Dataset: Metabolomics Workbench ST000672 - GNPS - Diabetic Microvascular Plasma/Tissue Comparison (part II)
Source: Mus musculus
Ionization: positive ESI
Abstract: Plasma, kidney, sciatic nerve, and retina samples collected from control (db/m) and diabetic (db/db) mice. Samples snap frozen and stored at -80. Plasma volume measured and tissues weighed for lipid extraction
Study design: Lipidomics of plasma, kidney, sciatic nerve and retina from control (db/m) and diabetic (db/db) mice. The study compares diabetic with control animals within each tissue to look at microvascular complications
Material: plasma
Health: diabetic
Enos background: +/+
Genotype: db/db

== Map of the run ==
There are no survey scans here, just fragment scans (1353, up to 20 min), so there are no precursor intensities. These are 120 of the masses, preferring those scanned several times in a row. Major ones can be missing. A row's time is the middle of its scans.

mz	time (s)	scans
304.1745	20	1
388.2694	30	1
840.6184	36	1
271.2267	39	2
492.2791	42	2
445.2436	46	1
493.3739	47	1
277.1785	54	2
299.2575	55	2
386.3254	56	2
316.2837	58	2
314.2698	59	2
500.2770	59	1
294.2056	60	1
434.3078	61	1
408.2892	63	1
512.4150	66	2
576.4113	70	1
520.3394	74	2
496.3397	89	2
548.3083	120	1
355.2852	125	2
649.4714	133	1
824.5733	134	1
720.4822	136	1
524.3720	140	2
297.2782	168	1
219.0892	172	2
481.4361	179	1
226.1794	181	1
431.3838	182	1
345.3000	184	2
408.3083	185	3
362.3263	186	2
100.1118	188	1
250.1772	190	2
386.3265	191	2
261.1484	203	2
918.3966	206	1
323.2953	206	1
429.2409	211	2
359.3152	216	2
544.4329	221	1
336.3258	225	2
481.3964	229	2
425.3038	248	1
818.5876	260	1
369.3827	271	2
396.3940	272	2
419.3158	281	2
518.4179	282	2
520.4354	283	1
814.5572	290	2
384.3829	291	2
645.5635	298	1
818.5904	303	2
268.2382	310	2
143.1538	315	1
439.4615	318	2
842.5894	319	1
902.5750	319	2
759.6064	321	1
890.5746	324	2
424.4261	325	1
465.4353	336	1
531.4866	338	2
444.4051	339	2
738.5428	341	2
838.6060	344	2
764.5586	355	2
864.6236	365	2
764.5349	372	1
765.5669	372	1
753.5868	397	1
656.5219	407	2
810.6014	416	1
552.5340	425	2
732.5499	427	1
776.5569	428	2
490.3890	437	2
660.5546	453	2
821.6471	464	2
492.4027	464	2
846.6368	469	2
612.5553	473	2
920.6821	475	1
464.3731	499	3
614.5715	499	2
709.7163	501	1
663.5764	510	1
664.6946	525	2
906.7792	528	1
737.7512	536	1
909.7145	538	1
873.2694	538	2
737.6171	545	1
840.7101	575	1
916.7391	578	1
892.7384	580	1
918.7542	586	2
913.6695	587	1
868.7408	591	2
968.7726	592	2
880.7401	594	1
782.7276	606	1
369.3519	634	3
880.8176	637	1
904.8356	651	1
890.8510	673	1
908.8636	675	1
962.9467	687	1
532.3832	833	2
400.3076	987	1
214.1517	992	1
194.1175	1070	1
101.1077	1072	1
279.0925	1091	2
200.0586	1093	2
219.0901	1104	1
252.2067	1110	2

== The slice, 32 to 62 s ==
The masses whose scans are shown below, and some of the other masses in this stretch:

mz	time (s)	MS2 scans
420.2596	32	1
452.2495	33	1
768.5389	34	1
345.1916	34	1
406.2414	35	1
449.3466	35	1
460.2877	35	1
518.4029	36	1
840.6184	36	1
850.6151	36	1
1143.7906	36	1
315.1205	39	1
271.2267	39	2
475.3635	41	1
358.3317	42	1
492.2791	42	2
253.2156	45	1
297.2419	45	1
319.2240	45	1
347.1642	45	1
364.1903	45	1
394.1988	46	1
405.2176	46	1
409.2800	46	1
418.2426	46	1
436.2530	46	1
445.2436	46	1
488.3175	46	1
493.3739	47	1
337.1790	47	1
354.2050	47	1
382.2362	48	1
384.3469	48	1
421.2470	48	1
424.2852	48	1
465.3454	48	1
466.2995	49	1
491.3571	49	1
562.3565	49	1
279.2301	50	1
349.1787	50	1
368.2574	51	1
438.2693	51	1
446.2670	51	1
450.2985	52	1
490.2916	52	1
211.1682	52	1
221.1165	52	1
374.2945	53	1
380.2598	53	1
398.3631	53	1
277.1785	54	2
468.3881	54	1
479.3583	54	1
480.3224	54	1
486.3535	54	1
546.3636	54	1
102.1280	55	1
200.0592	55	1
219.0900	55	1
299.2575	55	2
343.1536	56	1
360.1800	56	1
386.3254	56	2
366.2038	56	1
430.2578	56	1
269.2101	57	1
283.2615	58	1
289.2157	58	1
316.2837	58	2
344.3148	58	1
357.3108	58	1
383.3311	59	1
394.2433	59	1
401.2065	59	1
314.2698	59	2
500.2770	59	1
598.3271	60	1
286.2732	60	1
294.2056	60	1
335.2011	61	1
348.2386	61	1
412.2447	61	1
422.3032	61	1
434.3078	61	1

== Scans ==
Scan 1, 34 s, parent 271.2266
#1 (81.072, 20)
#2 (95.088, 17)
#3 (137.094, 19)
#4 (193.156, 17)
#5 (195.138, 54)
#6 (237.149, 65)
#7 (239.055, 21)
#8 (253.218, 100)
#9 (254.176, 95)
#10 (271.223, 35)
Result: Tentative composition C16H31O3+. This scan alone may not settle the call. Some main peaks are unassigned, so the spectrum may be mixed.

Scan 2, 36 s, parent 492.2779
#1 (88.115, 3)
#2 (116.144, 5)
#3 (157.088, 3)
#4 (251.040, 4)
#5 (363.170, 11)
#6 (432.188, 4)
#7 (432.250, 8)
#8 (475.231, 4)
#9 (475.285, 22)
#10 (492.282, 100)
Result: Small ions: 116.144 C7H18N+.

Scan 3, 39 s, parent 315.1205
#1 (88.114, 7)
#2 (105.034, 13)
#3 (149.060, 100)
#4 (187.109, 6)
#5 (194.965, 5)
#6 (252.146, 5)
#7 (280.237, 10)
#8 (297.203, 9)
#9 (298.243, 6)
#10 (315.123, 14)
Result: Tentatively Diethylene glycol dibenzoate, O=C(OCCOCCOC(=O)c1ccccc1)c1ccccc1 or a related isomer (C18H18O5, [M+H]+). This scan alone may not settle the call. (p = 0.69).
Chance of each structure for C18H18O5 [M+H]+: Diethylene glycol dibenzoate, O=C(OCCOCCOC(=O)c1ccccc1)c1ccccc1 (38%) | other (62%)
Assigned peaks: 105.034 = C7H5O+ | 149.060 = C9H9O2+ | 315.123 = C18H19O5+ precursor

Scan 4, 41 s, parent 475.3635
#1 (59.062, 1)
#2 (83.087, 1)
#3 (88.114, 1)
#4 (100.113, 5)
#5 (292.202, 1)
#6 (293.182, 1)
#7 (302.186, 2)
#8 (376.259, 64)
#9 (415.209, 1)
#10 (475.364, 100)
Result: Small ions: 100.113 C6H14N+. Tentative formulas, best first: C27H47N4O3+, score 0.09.

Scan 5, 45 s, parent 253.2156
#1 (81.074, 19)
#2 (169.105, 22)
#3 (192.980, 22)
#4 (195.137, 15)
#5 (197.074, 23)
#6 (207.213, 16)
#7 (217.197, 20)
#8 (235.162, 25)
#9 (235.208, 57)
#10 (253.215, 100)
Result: Unassigned.

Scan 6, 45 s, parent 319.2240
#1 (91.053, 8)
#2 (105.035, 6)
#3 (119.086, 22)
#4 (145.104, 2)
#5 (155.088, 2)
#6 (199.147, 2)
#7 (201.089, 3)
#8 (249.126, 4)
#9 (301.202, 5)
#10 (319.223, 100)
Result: Tentative composition C18H32NaO3+.

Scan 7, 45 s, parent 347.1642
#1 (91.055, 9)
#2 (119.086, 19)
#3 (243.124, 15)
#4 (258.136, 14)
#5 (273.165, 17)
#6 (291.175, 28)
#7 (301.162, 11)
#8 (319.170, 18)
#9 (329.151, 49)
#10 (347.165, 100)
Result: Ion formula C23H23O3+; adduct and structure open. This ion alone may not settle the call.

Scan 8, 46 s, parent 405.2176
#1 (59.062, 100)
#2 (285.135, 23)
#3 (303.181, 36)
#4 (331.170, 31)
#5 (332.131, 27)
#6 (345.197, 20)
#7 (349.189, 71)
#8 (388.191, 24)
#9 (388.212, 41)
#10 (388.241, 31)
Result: Ion formula C25H29N2O3+; adduct and structure open. This ion alone may not settle the call.

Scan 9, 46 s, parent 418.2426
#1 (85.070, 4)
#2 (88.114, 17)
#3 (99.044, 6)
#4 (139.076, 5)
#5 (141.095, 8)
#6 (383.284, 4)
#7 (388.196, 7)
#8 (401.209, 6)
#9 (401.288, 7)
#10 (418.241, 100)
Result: Not annotated.

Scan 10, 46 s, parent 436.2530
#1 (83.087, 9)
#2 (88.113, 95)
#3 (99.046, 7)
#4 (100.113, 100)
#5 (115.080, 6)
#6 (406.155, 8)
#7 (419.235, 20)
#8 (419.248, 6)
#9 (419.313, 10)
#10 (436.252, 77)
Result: Small ions: 100.113 C6H14N+, 88.113 C5H14N+.

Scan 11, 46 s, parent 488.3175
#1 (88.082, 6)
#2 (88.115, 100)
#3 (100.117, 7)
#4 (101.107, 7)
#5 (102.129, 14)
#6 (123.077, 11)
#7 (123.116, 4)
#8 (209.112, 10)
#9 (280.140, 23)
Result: Small ions: 102.129 C6H16N+, 101.107 C5H13N2+.

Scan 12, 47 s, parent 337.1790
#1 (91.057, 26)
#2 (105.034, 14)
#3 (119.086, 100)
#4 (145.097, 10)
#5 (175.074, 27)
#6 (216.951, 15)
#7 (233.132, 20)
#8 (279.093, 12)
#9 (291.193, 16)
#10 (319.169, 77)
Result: Precursor loses H2O to 319.169. Small ions: 145.097 C6H13N2O2+, 119.086 C9H11+. Tentative formulas, best first: C14H29N2O5S+, score 0.23.

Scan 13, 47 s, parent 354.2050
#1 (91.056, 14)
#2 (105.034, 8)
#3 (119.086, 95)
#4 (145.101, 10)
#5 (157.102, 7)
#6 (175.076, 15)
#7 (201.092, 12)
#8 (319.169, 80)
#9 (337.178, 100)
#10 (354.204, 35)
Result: C22H28NO3+; most likely C22H24O3 as [M+NH4]+. No structure assigned. (p = 0.84).
Assigned peaks: 105.034 = C7H5O+ | 119.086 = C9H11+ | 145.101 = C11H13+ | 157.102 = C12H13+ | 175.076 = C11H11O2+ | 201.092 = C13H13O2+ | 319.169 = C22H23O2+ | 337.178 = C22H25O3+ | 354.204 = C22H28NO3+ precursor

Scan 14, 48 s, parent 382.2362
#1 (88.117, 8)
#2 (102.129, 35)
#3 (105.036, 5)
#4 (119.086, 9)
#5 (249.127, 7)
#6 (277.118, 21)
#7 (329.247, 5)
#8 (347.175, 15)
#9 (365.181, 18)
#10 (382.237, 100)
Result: Small ions: 119.086 C9H11+.

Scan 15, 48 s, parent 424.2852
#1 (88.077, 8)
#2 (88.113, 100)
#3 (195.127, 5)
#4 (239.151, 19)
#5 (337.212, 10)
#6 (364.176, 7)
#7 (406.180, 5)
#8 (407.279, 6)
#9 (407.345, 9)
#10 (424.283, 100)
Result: Small ions: 88.113 C5H14N+, 88.077 C4H10NO+.

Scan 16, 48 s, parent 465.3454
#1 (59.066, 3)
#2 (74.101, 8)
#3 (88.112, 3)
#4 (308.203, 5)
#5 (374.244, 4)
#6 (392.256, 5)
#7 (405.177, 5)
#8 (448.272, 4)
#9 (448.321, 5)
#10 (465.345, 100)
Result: Precursor loses NH3 to 448.321. Small ions: 88.112 C5H14N+.

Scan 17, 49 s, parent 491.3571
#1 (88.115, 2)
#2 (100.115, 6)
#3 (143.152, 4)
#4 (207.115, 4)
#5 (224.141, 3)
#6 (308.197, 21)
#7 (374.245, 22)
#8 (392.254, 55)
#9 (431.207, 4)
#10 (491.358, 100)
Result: Tentative formulas, best first: C27H47N4O4+, score 0.08.

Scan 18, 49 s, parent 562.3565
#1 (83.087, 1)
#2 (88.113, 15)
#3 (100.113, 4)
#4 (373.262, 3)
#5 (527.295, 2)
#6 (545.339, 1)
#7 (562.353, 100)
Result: Small ions: 100.113 C6H14N+, 88.113 C5H14N+. Tentative formulas, best first: C28H52NO10+, score 0.11.

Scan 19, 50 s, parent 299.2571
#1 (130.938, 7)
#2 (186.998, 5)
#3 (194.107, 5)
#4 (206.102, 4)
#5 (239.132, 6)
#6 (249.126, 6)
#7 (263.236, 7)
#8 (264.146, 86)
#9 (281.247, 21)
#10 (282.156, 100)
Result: Tentative composition C18H35O3+. This scan alone may not settle the call. Some main peaks are unassigned, so the spectrum may be mixed.

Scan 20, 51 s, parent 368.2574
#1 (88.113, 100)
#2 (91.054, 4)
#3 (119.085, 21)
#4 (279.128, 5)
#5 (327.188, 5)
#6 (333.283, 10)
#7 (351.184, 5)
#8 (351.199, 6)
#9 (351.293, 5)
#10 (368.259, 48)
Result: Small ions: 88.113 C5H14N+. Tentative formulas, best first: C24H34NO2+, score 0.43.

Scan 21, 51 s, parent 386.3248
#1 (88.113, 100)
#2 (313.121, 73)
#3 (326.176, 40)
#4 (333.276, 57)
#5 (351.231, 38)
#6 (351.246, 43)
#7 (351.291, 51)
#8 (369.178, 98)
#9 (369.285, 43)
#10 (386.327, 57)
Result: Tentative composition C22H44NO4+.

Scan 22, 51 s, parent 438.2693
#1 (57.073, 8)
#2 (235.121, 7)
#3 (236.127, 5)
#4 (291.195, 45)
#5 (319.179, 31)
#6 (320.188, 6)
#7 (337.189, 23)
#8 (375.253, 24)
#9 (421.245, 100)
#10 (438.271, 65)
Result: C21H36N5O5+; most likely C21H32N4O5 as [M+NH4]+. No structure assigned. (p = 0.83).
Chance of each structure for C21H32N4O5 [M+NH4]+: CC(C)(C)C(=O)Nc1cc(NC(=O)C(C)(C)C)c([N+](=O)[O-])cc1NC(=O)C(C)(C)C (in silico) (20%) | other (80%)
Assigned peaks: 421.245 = C21H33N4O5+ | 438.271 = C21H36N5O5+ precursor

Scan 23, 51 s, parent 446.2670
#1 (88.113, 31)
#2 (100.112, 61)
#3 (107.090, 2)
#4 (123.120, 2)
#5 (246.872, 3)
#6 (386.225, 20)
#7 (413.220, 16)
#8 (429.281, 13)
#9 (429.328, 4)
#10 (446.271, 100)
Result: Small ions: 100.112 C6H14N+, 88.113 C5H14N+.

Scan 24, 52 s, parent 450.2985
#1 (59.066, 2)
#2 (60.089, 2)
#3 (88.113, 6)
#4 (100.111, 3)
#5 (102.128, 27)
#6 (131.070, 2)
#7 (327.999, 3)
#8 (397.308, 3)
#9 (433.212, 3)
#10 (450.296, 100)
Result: Tentatively CC(C)N(C(=O)C1CCC2C3CC=C4C=C(C(=O)O)CCC4(C)C3CCC12C)C(C)C (C27H41NO3, [M+Na]+). (p = 0.57).
Chance of each structure for C27H41NO3 [M+Na]+: CC(C)N(C(=O)C1CCC2C3CC=C4C=C(C(=O)O)CCC4(C)C3CCC12C)C(C)C (57%) | other (43%)
Assigned peaks: 88.113 = C5H14N+ | 100.111 = C6H14N+ | 102.128 = C6H16N+ | 131.070 = C6H11O3+ | 397.308 = C27H41O2+ | 450.296 = C27H41NNaO3+ precursor

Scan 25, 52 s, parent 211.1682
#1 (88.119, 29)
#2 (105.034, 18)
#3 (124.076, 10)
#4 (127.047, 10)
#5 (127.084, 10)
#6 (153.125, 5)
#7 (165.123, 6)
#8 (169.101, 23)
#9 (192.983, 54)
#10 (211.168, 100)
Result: No annotation.

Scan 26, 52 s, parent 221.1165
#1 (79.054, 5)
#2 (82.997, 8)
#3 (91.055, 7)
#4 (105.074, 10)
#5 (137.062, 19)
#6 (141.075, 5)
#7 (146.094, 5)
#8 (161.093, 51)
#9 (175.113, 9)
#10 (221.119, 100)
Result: Tentative composition C13H17O3+. This scan alone may not settle the call.

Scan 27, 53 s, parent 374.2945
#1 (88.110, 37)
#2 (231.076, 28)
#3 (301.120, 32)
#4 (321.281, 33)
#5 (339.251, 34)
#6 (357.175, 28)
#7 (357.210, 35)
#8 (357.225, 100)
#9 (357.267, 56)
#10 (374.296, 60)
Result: Precursor loses NH3 to 357.267.

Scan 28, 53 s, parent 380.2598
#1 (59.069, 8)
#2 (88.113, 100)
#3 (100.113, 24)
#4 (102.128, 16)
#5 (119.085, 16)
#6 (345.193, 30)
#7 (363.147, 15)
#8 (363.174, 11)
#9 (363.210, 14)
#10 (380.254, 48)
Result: Small ions: 102.128 C6H16N+, 100.113 C6H14N+, 88.113 C5H14N+.

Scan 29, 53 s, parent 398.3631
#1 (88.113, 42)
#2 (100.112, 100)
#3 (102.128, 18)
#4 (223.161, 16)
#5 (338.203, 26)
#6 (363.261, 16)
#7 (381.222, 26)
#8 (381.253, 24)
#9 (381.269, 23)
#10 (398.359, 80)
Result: Ion formula C24H48NO3+; adduct and structure open.

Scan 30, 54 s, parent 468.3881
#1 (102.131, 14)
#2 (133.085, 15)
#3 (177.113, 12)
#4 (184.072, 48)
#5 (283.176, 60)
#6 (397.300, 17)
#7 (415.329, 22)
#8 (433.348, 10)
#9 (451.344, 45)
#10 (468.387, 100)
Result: Not annotated.

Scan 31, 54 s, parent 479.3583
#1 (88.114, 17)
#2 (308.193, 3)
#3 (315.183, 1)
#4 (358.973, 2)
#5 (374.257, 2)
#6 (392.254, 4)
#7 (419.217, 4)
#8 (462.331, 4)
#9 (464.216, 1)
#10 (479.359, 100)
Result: Precursor loses NH3 to 462.331.

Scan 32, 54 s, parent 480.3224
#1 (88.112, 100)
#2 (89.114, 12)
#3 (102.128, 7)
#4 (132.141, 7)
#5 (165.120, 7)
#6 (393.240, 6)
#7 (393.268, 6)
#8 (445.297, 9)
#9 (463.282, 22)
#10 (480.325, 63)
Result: Small ions: 102.128 C6H16N+, 88.112 C5H14N+.

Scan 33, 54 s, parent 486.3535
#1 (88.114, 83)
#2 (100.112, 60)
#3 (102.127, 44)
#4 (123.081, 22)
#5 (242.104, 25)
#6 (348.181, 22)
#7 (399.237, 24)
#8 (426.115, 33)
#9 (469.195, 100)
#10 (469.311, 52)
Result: Small ions: 102.127 C6H16N+, 100.112 C6H14N+.

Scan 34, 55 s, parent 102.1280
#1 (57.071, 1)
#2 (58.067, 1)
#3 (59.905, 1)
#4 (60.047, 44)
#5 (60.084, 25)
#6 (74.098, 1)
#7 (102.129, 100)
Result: Tentative composition C6H16N+.

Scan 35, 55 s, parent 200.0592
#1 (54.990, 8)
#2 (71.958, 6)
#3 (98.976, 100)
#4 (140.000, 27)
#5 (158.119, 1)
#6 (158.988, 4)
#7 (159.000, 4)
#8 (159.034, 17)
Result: Probably not a sample metabolite as such: calcium adduct ion, CaC7H14NO3+. (p = 0.58)

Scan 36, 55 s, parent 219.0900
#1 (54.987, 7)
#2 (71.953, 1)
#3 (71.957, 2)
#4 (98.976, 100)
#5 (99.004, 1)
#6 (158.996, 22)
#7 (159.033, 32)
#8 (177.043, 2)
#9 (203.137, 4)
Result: Likely metal adduct ion. (p = 0.71)

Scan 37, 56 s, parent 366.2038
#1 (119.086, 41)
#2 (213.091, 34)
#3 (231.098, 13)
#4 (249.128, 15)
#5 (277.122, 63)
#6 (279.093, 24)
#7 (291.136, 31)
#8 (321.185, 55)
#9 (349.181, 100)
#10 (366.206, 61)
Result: Precursor loses CH3NO to 321.185. Small ions: 119.086 C9H11+. Tentative formulas, best first: C15H32N3O5S+, score 0.44.

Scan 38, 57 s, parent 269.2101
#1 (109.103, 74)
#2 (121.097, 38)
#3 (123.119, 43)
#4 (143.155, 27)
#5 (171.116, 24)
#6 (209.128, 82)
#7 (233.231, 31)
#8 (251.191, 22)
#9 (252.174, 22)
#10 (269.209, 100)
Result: Not annotated.

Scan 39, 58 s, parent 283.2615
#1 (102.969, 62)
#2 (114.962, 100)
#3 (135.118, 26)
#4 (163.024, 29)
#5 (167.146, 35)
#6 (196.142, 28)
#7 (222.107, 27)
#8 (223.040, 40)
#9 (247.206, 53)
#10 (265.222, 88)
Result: Unassigned.

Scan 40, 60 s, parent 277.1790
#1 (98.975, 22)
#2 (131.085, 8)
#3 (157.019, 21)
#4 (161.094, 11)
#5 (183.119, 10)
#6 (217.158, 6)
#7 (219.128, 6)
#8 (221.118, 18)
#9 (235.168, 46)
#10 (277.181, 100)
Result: Precursor loses C2H2O to 235.168, C2H4O2 to 217.158.

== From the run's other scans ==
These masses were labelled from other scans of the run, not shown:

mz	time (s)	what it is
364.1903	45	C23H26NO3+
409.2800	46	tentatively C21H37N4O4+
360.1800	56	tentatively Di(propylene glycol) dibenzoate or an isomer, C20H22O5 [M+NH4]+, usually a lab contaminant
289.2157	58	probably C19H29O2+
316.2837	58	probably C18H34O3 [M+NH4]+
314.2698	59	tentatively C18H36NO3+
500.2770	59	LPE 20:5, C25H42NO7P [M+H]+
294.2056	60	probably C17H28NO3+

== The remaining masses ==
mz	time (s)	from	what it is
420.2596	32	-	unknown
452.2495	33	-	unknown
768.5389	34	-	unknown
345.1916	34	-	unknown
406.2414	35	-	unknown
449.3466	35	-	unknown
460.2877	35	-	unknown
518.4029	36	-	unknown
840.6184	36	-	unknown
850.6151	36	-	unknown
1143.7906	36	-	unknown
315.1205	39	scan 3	tentatively Diethylene glycol dibenzoate or an isomer, C18H18O5 [M+H]+, usually a lab contaminant
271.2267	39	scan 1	tentatively C16H31O3+ (the spectrum may be mixed)
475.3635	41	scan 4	unknown
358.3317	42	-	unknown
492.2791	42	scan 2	unknown
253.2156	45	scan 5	unknown
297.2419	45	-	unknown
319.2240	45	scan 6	tentatively C18H32NaO3+
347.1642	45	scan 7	probably C23H23O3+
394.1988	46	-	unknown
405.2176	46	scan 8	probably C25H29N2O3+
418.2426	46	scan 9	unknown
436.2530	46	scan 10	unknown
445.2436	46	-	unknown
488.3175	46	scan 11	unknown
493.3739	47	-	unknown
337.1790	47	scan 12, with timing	probably [M+H]+ of the molecule that gives 354.2050 (C22H24O3)
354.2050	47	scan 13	probably C22H24O3 [M+NH4]+
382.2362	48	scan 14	unknown
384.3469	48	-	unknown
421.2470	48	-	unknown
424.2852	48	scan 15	unknown
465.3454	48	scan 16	unknown
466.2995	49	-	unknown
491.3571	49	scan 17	unknown
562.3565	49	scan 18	unknown
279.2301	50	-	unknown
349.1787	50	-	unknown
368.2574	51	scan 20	unknown
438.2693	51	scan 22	probably C21H32N4O5 [M+NH4]+
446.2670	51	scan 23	unknown
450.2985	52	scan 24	tentatively CC(C)N(C(=O)C1CCC2C3CC=C4C=C(C(=O)O)CCC4(C)C3CCC12C)C(C)C, C27H41NO3 [M+Na]+
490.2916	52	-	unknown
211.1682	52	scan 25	unknown
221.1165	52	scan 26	tentatively C13H17O3+
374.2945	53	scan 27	unknown
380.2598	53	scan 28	unknown
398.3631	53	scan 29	probably C24H48NO3+
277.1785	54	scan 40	unknown
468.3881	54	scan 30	unknown
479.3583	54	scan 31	unknown
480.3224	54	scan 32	unknown
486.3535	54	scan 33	unknown
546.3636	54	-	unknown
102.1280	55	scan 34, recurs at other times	tentatively C6H16N+ (perhaps background, or a peak's tail)
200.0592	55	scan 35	probably a calcium adduct ion
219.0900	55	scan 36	probably a metal adduct ion
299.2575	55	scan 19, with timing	probably [M+H]+ of the molecule that gives 316.2837 (C18H34O3)
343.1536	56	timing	probably [M+H]+ of the molecule that gives 360.1800 (tentatively Di(propylene glycol) dibenzoate or an isomer), usually a lab contaminant
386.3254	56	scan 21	tentatively C22H44NO4+
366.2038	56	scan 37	unknown
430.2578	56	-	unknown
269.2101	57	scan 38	unknown
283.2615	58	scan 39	unknown
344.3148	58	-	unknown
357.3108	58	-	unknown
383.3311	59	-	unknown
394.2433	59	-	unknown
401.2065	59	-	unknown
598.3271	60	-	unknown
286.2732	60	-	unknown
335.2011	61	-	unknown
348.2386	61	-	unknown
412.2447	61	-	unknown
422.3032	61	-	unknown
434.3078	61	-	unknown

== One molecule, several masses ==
- At 47 s, 2 masses probably come from one molecule, C22H24O3: 354.2050 [M+NH4]+ and 337.1790 [M+H]+.
- At 56 s, 2 masses probably come from one molecule, tentatively Di(propylene glycol) dibenzoate or an isomer (C20H22O5), usually a lab contaminant: 360.1800 [M+NH4]+ and 343.1536 [M+H]+.
- At 58 s, 2 masses probably come from one molecule, C18H34O3: 316.2837 [M+NH4]+ and 299.2575 [M+H]+.